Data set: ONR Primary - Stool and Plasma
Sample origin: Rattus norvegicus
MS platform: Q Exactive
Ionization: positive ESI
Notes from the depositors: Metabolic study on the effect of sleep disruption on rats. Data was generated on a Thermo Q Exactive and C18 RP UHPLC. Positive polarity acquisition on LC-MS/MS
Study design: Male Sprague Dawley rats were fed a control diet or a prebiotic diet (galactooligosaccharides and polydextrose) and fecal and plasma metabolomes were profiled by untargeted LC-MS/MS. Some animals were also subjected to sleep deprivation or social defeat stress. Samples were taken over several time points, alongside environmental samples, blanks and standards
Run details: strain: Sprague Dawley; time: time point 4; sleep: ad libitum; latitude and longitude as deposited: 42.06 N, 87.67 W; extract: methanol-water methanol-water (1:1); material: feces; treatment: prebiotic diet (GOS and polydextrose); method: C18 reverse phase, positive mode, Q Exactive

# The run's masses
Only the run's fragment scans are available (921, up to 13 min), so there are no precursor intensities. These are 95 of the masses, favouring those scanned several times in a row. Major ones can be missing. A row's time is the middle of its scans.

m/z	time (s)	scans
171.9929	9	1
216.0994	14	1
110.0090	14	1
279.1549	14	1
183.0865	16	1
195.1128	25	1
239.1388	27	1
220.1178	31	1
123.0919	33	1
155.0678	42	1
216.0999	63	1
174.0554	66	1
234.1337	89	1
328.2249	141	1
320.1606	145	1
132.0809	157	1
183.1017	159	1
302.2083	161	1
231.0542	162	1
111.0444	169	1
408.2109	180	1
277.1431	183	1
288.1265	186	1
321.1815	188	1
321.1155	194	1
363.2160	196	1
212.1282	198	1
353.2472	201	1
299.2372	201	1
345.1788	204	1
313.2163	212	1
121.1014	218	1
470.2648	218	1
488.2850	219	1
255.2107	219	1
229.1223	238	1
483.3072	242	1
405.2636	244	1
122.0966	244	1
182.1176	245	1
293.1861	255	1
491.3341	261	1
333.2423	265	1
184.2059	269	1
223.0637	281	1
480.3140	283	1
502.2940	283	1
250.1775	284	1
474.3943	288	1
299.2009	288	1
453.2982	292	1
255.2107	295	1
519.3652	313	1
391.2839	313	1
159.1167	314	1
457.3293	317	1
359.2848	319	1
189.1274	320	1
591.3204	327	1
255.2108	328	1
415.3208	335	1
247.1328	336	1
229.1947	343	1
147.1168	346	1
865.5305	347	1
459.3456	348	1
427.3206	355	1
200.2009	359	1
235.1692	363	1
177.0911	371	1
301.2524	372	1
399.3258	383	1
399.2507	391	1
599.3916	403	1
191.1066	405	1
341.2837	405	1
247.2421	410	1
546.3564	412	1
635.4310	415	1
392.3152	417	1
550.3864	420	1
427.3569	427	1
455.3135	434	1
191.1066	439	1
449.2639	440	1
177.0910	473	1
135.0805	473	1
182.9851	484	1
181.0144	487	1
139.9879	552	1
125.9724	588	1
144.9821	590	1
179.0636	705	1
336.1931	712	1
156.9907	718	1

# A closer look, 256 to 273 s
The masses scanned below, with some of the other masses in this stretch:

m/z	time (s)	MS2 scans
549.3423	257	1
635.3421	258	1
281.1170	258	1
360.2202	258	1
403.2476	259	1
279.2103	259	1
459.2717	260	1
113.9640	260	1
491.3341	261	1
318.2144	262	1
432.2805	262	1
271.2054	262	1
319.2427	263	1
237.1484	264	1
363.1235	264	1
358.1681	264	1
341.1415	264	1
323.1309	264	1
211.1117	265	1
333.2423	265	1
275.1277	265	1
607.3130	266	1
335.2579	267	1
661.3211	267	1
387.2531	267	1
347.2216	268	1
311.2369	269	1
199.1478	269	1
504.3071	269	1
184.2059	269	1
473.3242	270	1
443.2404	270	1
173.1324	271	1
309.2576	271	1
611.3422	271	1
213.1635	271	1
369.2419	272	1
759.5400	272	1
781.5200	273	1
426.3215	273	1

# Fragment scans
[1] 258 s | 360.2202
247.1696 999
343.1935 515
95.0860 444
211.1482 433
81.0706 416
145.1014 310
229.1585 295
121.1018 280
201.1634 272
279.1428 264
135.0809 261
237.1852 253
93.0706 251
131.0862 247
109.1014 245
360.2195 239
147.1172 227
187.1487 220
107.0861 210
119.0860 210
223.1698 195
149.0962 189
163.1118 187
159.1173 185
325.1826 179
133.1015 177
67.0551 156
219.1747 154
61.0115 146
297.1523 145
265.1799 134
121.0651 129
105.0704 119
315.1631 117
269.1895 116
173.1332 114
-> Tentative composition C18H34NO4S+.
Fragment ions: m/z 360.2195 C18H34NO4S+ (precursor); m/z 315.1631 C16H27O4S+ (C2H7N lost); m/z 297.1523 C16H25O3S+; m/z 279.1428 C16H23O2S+; m/z 265.1799 C16H25O3+; m/z 247.1696 C16H23O2+; m/z 237.1852 C15H25O2+ (C3H9NO2S lost); m/z 229.1585 C16H21O+; m/z 223.1698 C14H23O2+ (C4H11NO2S lost); m/z 219.1747 C15H23O+; m/z 211.1482 C16H19+; m/z 201.1634 C15H21+; m/z 187.1487 C14H19+; m/z 173.1332 C13H17+; m/z 163.1118 C11H15O+; m/z 159.1173 C12H15+; m/z 149.0962 C10H13O+; m/z 147.1172 C11H15+; m/z 145.1014 C11H13+; m/z 135.0809 C9H11O+; m/z 133.1015 C10H13+; m/z 131.0862 C10H11+; m/z 121.1018 C9H13+; m/z 121.0651 C8H9O+; m/z 119.0860 C9H11+; m/z 109.1014 C8H13+; m/z 107.0861 C8H11+; m/z 105.0704 C8H9+; m/z 95.0860 C7H11+; m/z 93.0706 C7H9+; m/z 81.0706 C6H9+; m/z 67.0551 C5H7+; m/z 61.0115 C2H5S+

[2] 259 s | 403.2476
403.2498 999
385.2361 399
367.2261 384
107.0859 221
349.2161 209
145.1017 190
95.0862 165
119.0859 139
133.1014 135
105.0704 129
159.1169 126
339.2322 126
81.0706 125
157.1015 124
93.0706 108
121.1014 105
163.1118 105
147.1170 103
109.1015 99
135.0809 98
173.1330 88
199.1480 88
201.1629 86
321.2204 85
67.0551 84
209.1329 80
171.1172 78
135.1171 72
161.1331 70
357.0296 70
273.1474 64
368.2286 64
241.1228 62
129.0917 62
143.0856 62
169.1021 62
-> The ion is C24H35O5+. Likely class: Steroids and steroid derivatives.
Fragment ions: m/z 403.2498 C24H35O5+ (precursor); m/z 349.2161 C24H29O2+ (3 H2O lost); m/z 339.2322 C23H31O2+ (CH2O2 + H2O lost); m/z 241.1228 C16H17O2+ (C8H18O3 lost); m/z 209.1329 C16H17+ (C8H18O5 lost); m/z 199.1480 C15H19+; m/z 173.1330 C13H17+; m/z 171.1172 C13H15+; m/z 169.1021 C13H13+; m/z 163.1118 C11H15O+; m/z 161.1331 C12H17+; m/z 159.1169 C12H15+; m/z 157.1015 C12H13+; m/z 147.1170 C11H15+; m/z 145.1017 C11H13+; m/z 143.0856 C11H11+; m/z 135.1171 C10H15+; m/z 135.0809 C9H11O+; m/z 133.1014 C10H13+; m/z 129.0917 C7H13O2+; m/z 121.1014 C9H13+; m/z 119.0859 C9H11+; m/z 109.1015 C8H13+; m/z 107.0859 C8H11+; m/z 105.0704 C8H9+; m/z 95.0862 C7H11+; m/z 93.0706 C7H9+; m/z 81.0706 C6H9+; m/z 67.0551 C5H7+
Chance of each structure for C24H34O5 [M+H]+: 3,12,15-Trioxo-5beta-cholan-24-oic Acid, CC(CCC(=O)O)C1CC(=O)C2C3CCC4CC(=O)CCC4(C)C3CC(=O)C12C, p=7%; Dehydrocholic acid, CC(CCC(=O)O)C1CCC2C3C(=O)CC4CC(=O)CCC4(C)C3CC(=O)C12C, p=7%; Gamabufotalin, CC12CCC(O)CC1CCC1C2C(O)CC2(C)C(c3ccc(=O)oc3)CCC12O, p=5%; CC(CCC(=O)O)C1CCC2C3CC(=O)C4CC(=O)CCC4(C)C3CC(=O)C12C, p=3%; not listed, p=78%

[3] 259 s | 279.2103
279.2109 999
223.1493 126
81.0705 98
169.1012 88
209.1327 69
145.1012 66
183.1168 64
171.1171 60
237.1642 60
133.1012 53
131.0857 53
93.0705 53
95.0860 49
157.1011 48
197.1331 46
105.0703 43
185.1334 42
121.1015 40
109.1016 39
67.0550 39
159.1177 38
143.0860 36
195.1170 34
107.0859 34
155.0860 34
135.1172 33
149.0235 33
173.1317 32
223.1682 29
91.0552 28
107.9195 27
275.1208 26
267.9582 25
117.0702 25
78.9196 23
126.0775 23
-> Tentative composition C21H27+.
Fragment ions: m/z 279.2109 C21H27+ (precursor); m/z 237.1642 C18H21+ (C3H6 lost); m/z 223.1493 C17H19+ (C4H8 lost); m/z 209.1327 C16H17+ (C5H10 lost); m/z 197.1331 C15H17+ (C6H10 lost); m/z 195.1170 C15H15+ (C6H12 lost); m/z 185.1334 C14H17+ (C7H10 lost); m/z 183.1168 C14H15+ (C7H12 lost); m/z 171.1171 C13H15+ (C8H12 lost); m/z 169.1012 C13H13+ (C8H14 lost); m/z 159.1177 C12H15+ (C9H12 lost); m/z 157.1011 C12H13+ (C9H14 lost); m/z 155.0860 C12H11+ (C9H16 lost); m/z 145.1012 C11H13+ (C10H14 lost); m/z 143.0860 C11H11+ (C10H16 lost); m/z 135.1172 C10H15+ (C11H12 lost); m/z 133.1012 C10H13+ (C11H14 lost); m/z 131.0857 C10H11+ (C11H16 lost); m/z 121.1015 C9H13+ (C12H14 lost); m/z 117.0702 C9H9+ (C12H18 lost); m/z 109.1016 C8H13+ (C13H14 lost); m/z 107.0859 C8H11+ (C13H16 lost); m/z 105.0703 C8H9+ (C13H18 lost); m/z 95.0860 C7H11+ (C14H16 lost); m/z 93.0705 C7H9+ (C14H18 lost); m/z 91.0552 C7H7+ (C14H20 lost); m/z 81.0705 C6H9+ (C15H18 lost); m/z 67.0550 C5H7+

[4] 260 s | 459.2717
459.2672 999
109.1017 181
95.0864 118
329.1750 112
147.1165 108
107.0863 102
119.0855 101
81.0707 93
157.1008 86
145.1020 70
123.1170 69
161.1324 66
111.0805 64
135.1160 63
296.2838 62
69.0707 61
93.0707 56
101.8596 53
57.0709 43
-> By mass alone: 145.1020 C11H13+, 123.1170 C9H15+, 119.0855 C9H11+, 111.0805 C7H11O+, 109.1017 C8H13+, 107.0863 C8H11+.

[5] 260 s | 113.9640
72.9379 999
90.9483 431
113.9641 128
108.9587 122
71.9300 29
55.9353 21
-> Probably not a sample metabolite as such: iron adduct ion, FeC2H4NO+.

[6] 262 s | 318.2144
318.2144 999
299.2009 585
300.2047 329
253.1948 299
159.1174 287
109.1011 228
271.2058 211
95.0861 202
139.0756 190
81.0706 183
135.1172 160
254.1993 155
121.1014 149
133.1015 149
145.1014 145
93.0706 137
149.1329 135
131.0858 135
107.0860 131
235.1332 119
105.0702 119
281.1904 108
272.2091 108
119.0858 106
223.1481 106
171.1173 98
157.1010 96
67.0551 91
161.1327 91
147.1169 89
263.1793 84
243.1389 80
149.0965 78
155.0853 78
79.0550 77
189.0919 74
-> The ion is C20H29O3+. The selected precursor is its M+1 isotope peak.

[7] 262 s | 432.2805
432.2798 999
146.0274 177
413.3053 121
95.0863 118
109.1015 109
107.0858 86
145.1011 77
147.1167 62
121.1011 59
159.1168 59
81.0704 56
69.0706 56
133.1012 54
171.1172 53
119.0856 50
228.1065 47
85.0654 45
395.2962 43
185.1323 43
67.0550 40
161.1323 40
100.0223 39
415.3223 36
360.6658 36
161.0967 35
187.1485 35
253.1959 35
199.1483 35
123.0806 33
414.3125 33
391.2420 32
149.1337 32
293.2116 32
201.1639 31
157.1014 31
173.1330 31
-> Tentative composition C24H40NaO5+. The selected precursor is its M+1 isotope peak.

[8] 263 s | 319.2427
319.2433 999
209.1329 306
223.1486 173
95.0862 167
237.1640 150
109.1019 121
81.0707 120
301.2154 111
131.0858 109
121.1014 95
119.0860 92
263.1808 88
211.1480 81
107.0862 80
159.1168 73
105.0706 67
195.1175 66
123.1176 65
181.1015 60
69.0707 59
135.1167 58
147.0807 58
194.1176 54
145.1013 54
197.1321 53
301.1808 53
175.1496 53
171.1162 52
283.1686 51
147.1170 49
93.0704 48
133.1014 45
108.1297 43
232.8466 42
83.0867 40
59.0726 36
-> Tentative composition C24H31+. A better scan would help confirm this.
Fragment ions: m/z 319.2433 C24H31+ (precursor); m/z 263.1808 C20H23+ (C4H8 lost); m/z 237.1640 C18H21+ (C6H10 lost); m/z 223.1486 C17H19+ (C7H12 lost); m/z 211.1480 C16H19+ (C8H12 lost); m/z 209.1329 C16H17+ (C8H14 lost); m/z 197.1321 C15H17+ (C9H14 lost); m/z 195.1175 C15H15+ (C9H16 lost); m/z 181.1015 C14H13+ (C10H18 lost); m/z 159.1168 C12H15+ (C12H16 lost); m/z 147.1170 C11H15+ (C13H16 lost); m/z 145.1013 C11H13+ (C13H18 lost); m/z 135.1167 C10H15+ (C14H16 lost); m/z 133.1014 C10H13+ (C14H18 lost); m/z 131.0858 C10H11+ (C14H20 lost); m/z 123.1176 C9H15+ (C15H16 lost); m/z 121.1014 C9H13+ (C15H18 lost); m/z 119.0860 C9H11+; m/z 109.1019 C8H13+; m/z 107.0862 C8H11+; m/z 105.0706 C8H9+; m/z 95.0862 C7H11+; m/z 93.0704 C7H9+; m/z 83.0867 C6H11+; m/z 81.0707 C6H9+; m/z 69.0707 C5H9+

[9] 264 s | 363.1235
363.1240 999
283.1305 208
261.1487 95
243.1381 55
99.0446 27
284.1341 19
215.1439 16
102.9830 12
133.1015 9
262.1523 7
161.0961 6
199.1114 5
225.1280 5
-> Likely formula C17H24O5S ([M+Na]+, ion C17H24NaO5S+). This ion alone may not settle the call.
Fragment ions: m/z 363.1240 C17H24NaO5S+ (precursor); m/z 283.1305 C16H20NaO3+ (CH4O2S lost); m/z 261.1487 C16H21O3+ (CH3NaO2S lost); m/z 243.1381 C16H19O2+; m/z 215.1439 C15H19O+ (C2H5NaO4S lost); m/z 133.1015 C10H13+; m/z 102.9830 CH4NaO2S+; m/z 99.0446 C5H7O2+

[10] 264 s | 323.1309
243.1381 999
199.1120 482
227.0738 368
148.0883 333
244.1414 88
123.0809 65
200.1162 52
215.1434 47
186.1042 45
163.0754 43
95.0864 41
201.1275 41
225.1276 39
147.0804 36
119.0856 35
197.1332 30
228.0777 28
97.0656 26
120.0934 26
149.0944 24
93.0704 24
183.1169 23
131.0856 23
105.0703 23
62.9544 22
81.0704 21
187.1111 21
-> By mass alone: 123.0809 C8H11O+. Formula candidates: C17H23O4S+, score 0.39.

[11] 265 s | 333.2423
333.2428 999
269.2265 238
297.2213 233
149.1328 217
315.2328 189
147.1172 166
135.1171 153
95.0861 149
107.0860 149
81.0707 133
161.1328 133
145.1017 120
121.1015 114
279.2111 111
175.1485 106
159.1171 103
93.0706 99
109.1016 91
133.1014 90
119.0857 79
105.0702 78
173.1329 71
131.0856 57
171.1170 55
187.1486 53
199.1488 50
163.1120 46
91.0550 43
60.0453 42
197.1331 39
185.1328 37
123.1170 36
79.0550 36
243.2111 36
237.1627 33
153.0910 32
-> [M+H]+ of C21H32O3; a weak lead is Alfaxalone, CC(=O)C1CCC2C3CCC4CC(O)CCC4(C)C3C(=O)CC12C or something close to it.
Fragment ions: m/z 333.2428 C21H33O3+ (precursor); m/z 315.2328 C21H31O2+ (H2O lost); m/z 297.2213 C21H29O+ (2 H2O lost); m/z 279.2111 C21H27+ (3 H2O lost); m/z 269.2265 C20H29+ (CH2O2 + H2O lost); m/z 243.2111 C18H27+ (C3H6O3 lost); m/z 199.1488 C15H19+ (C6H14O3 lost); m/z 187.1486 C14H19+ (C7H14O3 lost); m/z 185.1328 C14H17+ (C7H16O3 lost); m/z 175.1485 C13H19+ (C8H14O3 lost); m/z 173.1329 C13H17+ (C8H16O3 lost); m/z 171.1170 C13H15+ (C8H18O3 lost); m/z 163.1120 C11H15O+ (C10H18O2 lost); m/z 161.1328 C12H17+ (C9H16O3 lost); m/z 159.1171 C12H15+ (C9H18O3 lost); m/z 153.0910 C9H13O2+ (C12H20O lost); m/z 149.1328 C11H17+ (C10H16O3 lost); m/z 147.1172 C11H15+ (C10H18O3 lost); m/z 145.1017 C11H13+ (C10H20O3 lost); m/z 135.1171 C10H15+ (C11H18O3 lost); m/z 133.1014 C10H13+; m/z 131.0856 C10H11+; m/z 123.1170 C9H15+; m/z 121.1015 C9H13+; m/z 119.0857 C9H11+; m/z 109.1016 C8H13+; m/z 107.0860 C8H11+; m/z 105.0702 C8H9+; m/z 95.0861 C7H11+; m/z 93.0706 C7H9+; m/z 91.0550 C7H7+; m/z 81.0707 C6H9+; m/z 79.0550 C6H7+
Chance of each structure for C21H32O3 [M+H]+: Alfaxalone, CC(=O)C1CCC2C3CCC4CC(O)CCC4(C)C3C(=O)CC12C, p=28%; CC(=O)C1CCC2C3CCC4CC(O)CCC4(C)C3C3OC3C12C, p=7%; CC(=O)C1CCC2C3CCC4CC(O)CCC4(C)C34OC4CC12C, p=5%; CC1OC2C(=O)C3C(CCC4CC(O)CCC43C)C3CCC1C23C, p=5%; CC(=O)C1CCC2C3CCC4CCC(O)CC4(C)C3C(=O)CC12C, p=5%; not listed, p=50%

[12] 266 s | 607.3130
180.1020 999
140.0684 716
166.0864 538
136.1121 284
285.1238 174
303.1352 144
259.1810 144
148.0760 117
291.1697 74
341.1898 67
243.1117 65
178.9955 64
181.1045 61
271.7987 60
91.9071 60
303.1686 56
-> Likely formula C33H42N4O7 ([M+H]+, ion C33H43N4O7+). A better scan would help confirm this.
Fragment ions: m/z 303.1352 C16H19N2O4+; m/z 285.1238 C16H17N2O3+; m/z 259.1810 C16H23N2O+; m/z 180.1020 C10H14NO2+; m/z 166.0864 C9H12NO2+; m/z 148.0760 C9H10NO+; m/z 136.1121 C9H14N+

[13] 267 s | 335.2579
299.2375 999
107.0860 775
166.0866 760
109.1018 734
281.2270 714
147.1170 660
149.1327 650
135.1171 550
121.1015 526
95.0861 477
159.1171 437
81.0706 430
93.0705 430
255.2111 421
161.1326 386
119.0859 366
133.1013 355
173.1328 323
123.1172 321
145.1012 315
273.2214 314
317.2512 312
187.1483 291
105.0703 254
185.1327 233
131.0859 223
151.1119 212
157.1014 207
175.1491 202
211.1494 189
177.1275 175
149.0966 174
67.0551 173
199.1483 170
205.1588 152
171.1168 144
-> Mass differences fit 2 H2O to 299.2375, 3 H2O to 281.2270. By mass alone: 173.1328 C13H17+, 161.1326 C12H17+, 159.1171 C12H15+, 151.1119 C10H15O+, 149.1327 C11H17+, 149.0966 C10H13O+, 147.1170 C11H15+, 145.1012 C11H13+, 135.1171 C10H15+, 133.1013 C10H13+, 131.0859 C10H11+, 123.1172 C9H15+, 121.1015 C9H13+, 119.0859 C9H11+, 109.1018 C8H13+, 107.0860 C8H11+, 105.0703 C8H9+, 95.0861 C7H11+, 93.0705 C7H9+.

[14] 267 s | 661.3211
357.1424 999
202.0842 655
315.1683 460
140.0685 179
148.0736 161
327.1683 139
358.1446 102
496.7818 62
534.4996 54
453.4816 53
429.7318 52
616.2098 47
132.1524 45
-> Likely formula C34H46N4O8 ([M+Na]+, ion C34H46N4NaO8+).
Fragment ions: m/z 327.1683 C17H24N2NaO3+; m/z 315.1683 C16H24N2NaO3+; m/z 202.0842 C10H13NNaO2+; m/z 148.0736 C7H11NNaO+; m/z 140.0685 C5H11NNaO2+

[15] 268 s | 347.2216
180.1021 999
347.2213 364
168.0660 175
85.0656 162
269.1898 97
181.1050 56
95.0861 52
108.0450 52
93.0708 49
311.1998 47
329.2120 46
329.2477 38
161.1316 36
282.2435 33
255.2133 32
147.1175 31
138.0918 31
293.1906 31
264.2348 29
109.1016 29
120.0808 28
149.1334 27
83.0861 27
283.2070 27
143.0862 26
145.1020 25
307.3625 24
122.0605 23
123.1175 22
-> Tentative composition C21H31O4+. Some main peaks are unassigned, so the spectrum may be mixed.

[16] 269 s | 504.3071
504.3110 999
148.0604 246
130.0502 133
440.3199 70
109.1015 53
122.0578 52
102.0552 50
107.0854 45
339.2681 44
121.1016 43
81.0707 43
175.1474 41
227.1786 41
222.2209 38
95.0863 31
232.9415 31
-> By mass alone: 130.0502 C5H8NO3+, 121.1016 C9H13+, 109.1015 C8H13+, 107.0854 C8H11+, 102.0552 C4H8NO2+. Formula candidates: C23H48NNaO7P+, score 0.22; C27H42N3O6+, score 0.19.

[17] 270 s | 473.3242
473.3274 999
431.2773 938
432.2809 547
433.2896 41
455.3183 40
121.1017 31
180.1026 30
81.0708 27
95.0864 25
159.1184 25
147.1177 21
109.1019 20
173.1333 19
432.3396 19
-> Tentative composition C27H46NaO5+.
Fragment ions: m/z 473.3274 C27H46NaO5+ (precursor); m/z 431.2773 C24H40NaO5+ (C3H6 lost)

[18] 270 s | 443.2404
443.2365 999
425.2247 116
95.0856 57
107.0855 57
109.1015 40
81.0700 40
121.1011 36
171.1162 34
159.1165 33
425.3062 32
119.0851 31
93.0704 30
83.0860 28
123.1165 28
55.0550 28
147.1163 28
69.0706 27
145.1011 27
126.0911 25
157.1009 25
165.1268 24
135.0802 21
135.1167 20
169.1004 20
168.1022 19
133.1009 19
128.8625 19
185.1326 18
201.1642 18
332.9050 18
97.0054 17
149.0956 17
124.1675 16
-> By mass alone: 145.1011 C11H13+, 135.1167 C10H15+, 121.1011 C9H13+, 109.1015 C8H13+, 107.0855 C8H11+, 95.0856 C7H11+, 93.0704 C7H9+, 83.0860 C6H11+, 81.0700 C6H9+.

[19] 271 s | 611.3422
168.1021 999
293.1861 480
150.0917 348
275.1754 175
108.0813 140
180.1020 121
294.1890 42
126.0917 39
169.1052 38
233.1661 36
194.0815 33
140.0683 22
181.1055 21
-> Tentative composition C33H47N4O7+.
Fragment ions: m/z 293.1861 C16H25N2O3+; m/z 275.1754 C16H23N2O2+; m/z 180.1020 C10H14NO2+; m/z 168.1021 C9H14NO2+; m/z 150.0917 C9H12NO+; m/z 108.0813 C7H10N+

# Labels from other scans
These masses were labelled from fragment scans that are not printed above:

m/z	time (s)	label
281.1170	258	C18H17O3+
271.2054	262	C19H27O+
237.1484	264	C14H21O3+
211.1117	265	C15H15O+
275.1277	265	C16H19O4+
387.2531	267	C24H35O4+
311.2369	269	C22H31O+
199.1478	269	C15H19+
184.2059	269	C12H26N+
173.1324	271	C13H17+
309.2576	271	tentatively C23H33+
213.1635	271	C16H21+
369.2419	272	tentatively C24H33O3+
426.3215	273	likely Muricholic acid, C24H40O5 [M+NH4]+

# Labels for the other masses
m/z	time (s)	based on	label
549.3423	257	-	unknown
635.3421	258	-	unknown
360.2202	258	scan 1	tentatively C18H34NO4S+
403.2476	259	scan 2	C24H35O5+
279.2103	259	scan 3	tentatively C21H27+
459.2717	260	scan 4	unknown
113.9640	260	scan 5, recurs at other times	probably an iron adduct ion (perhaps background, or a peak's tail)
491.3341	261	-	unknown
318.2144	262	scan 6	perhaps an isotope peak of C20H29O3+
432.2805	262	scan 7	perhaps an isotope peak of C24H40NaO5+
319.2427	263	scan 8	tentatively C24H31+
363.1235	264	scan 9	probably C17H24O5S [M+Na]+
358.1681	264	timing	probably [M+NH4]+ of the molecule that gives 363.1235 (C17H24O5S)
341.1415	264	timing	probably [M+H]+ of the molecule that gives 363.1235 (C17H24O5S)
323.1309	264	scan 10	unknown
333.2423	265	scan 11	tentatively Alfaxalone or an isomer, C21H32O3 [M+H]+
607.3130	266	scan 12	probably C33H42N4O7 [M+H]+
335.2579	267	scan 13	unknown
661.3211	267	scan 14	probably C34H46N4O8 [M+Na]+
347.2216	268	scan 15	tentatively C21H31O4+ (the spectrum may be mixed)
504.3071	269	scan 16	unknown
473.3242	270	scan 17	tentatively C27H46NaO5+
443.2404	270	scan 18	unknown
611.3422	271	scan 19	tentatively C33H47N4O7+
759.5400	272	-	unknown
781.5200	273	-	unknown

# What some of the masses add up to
- At 264 s, 3 masses probably come from one molecule, C17H24O5S: 363.1235 [M+Na]+, 341.1415 [M+H]+ and 358.1681 [M+NH4]+.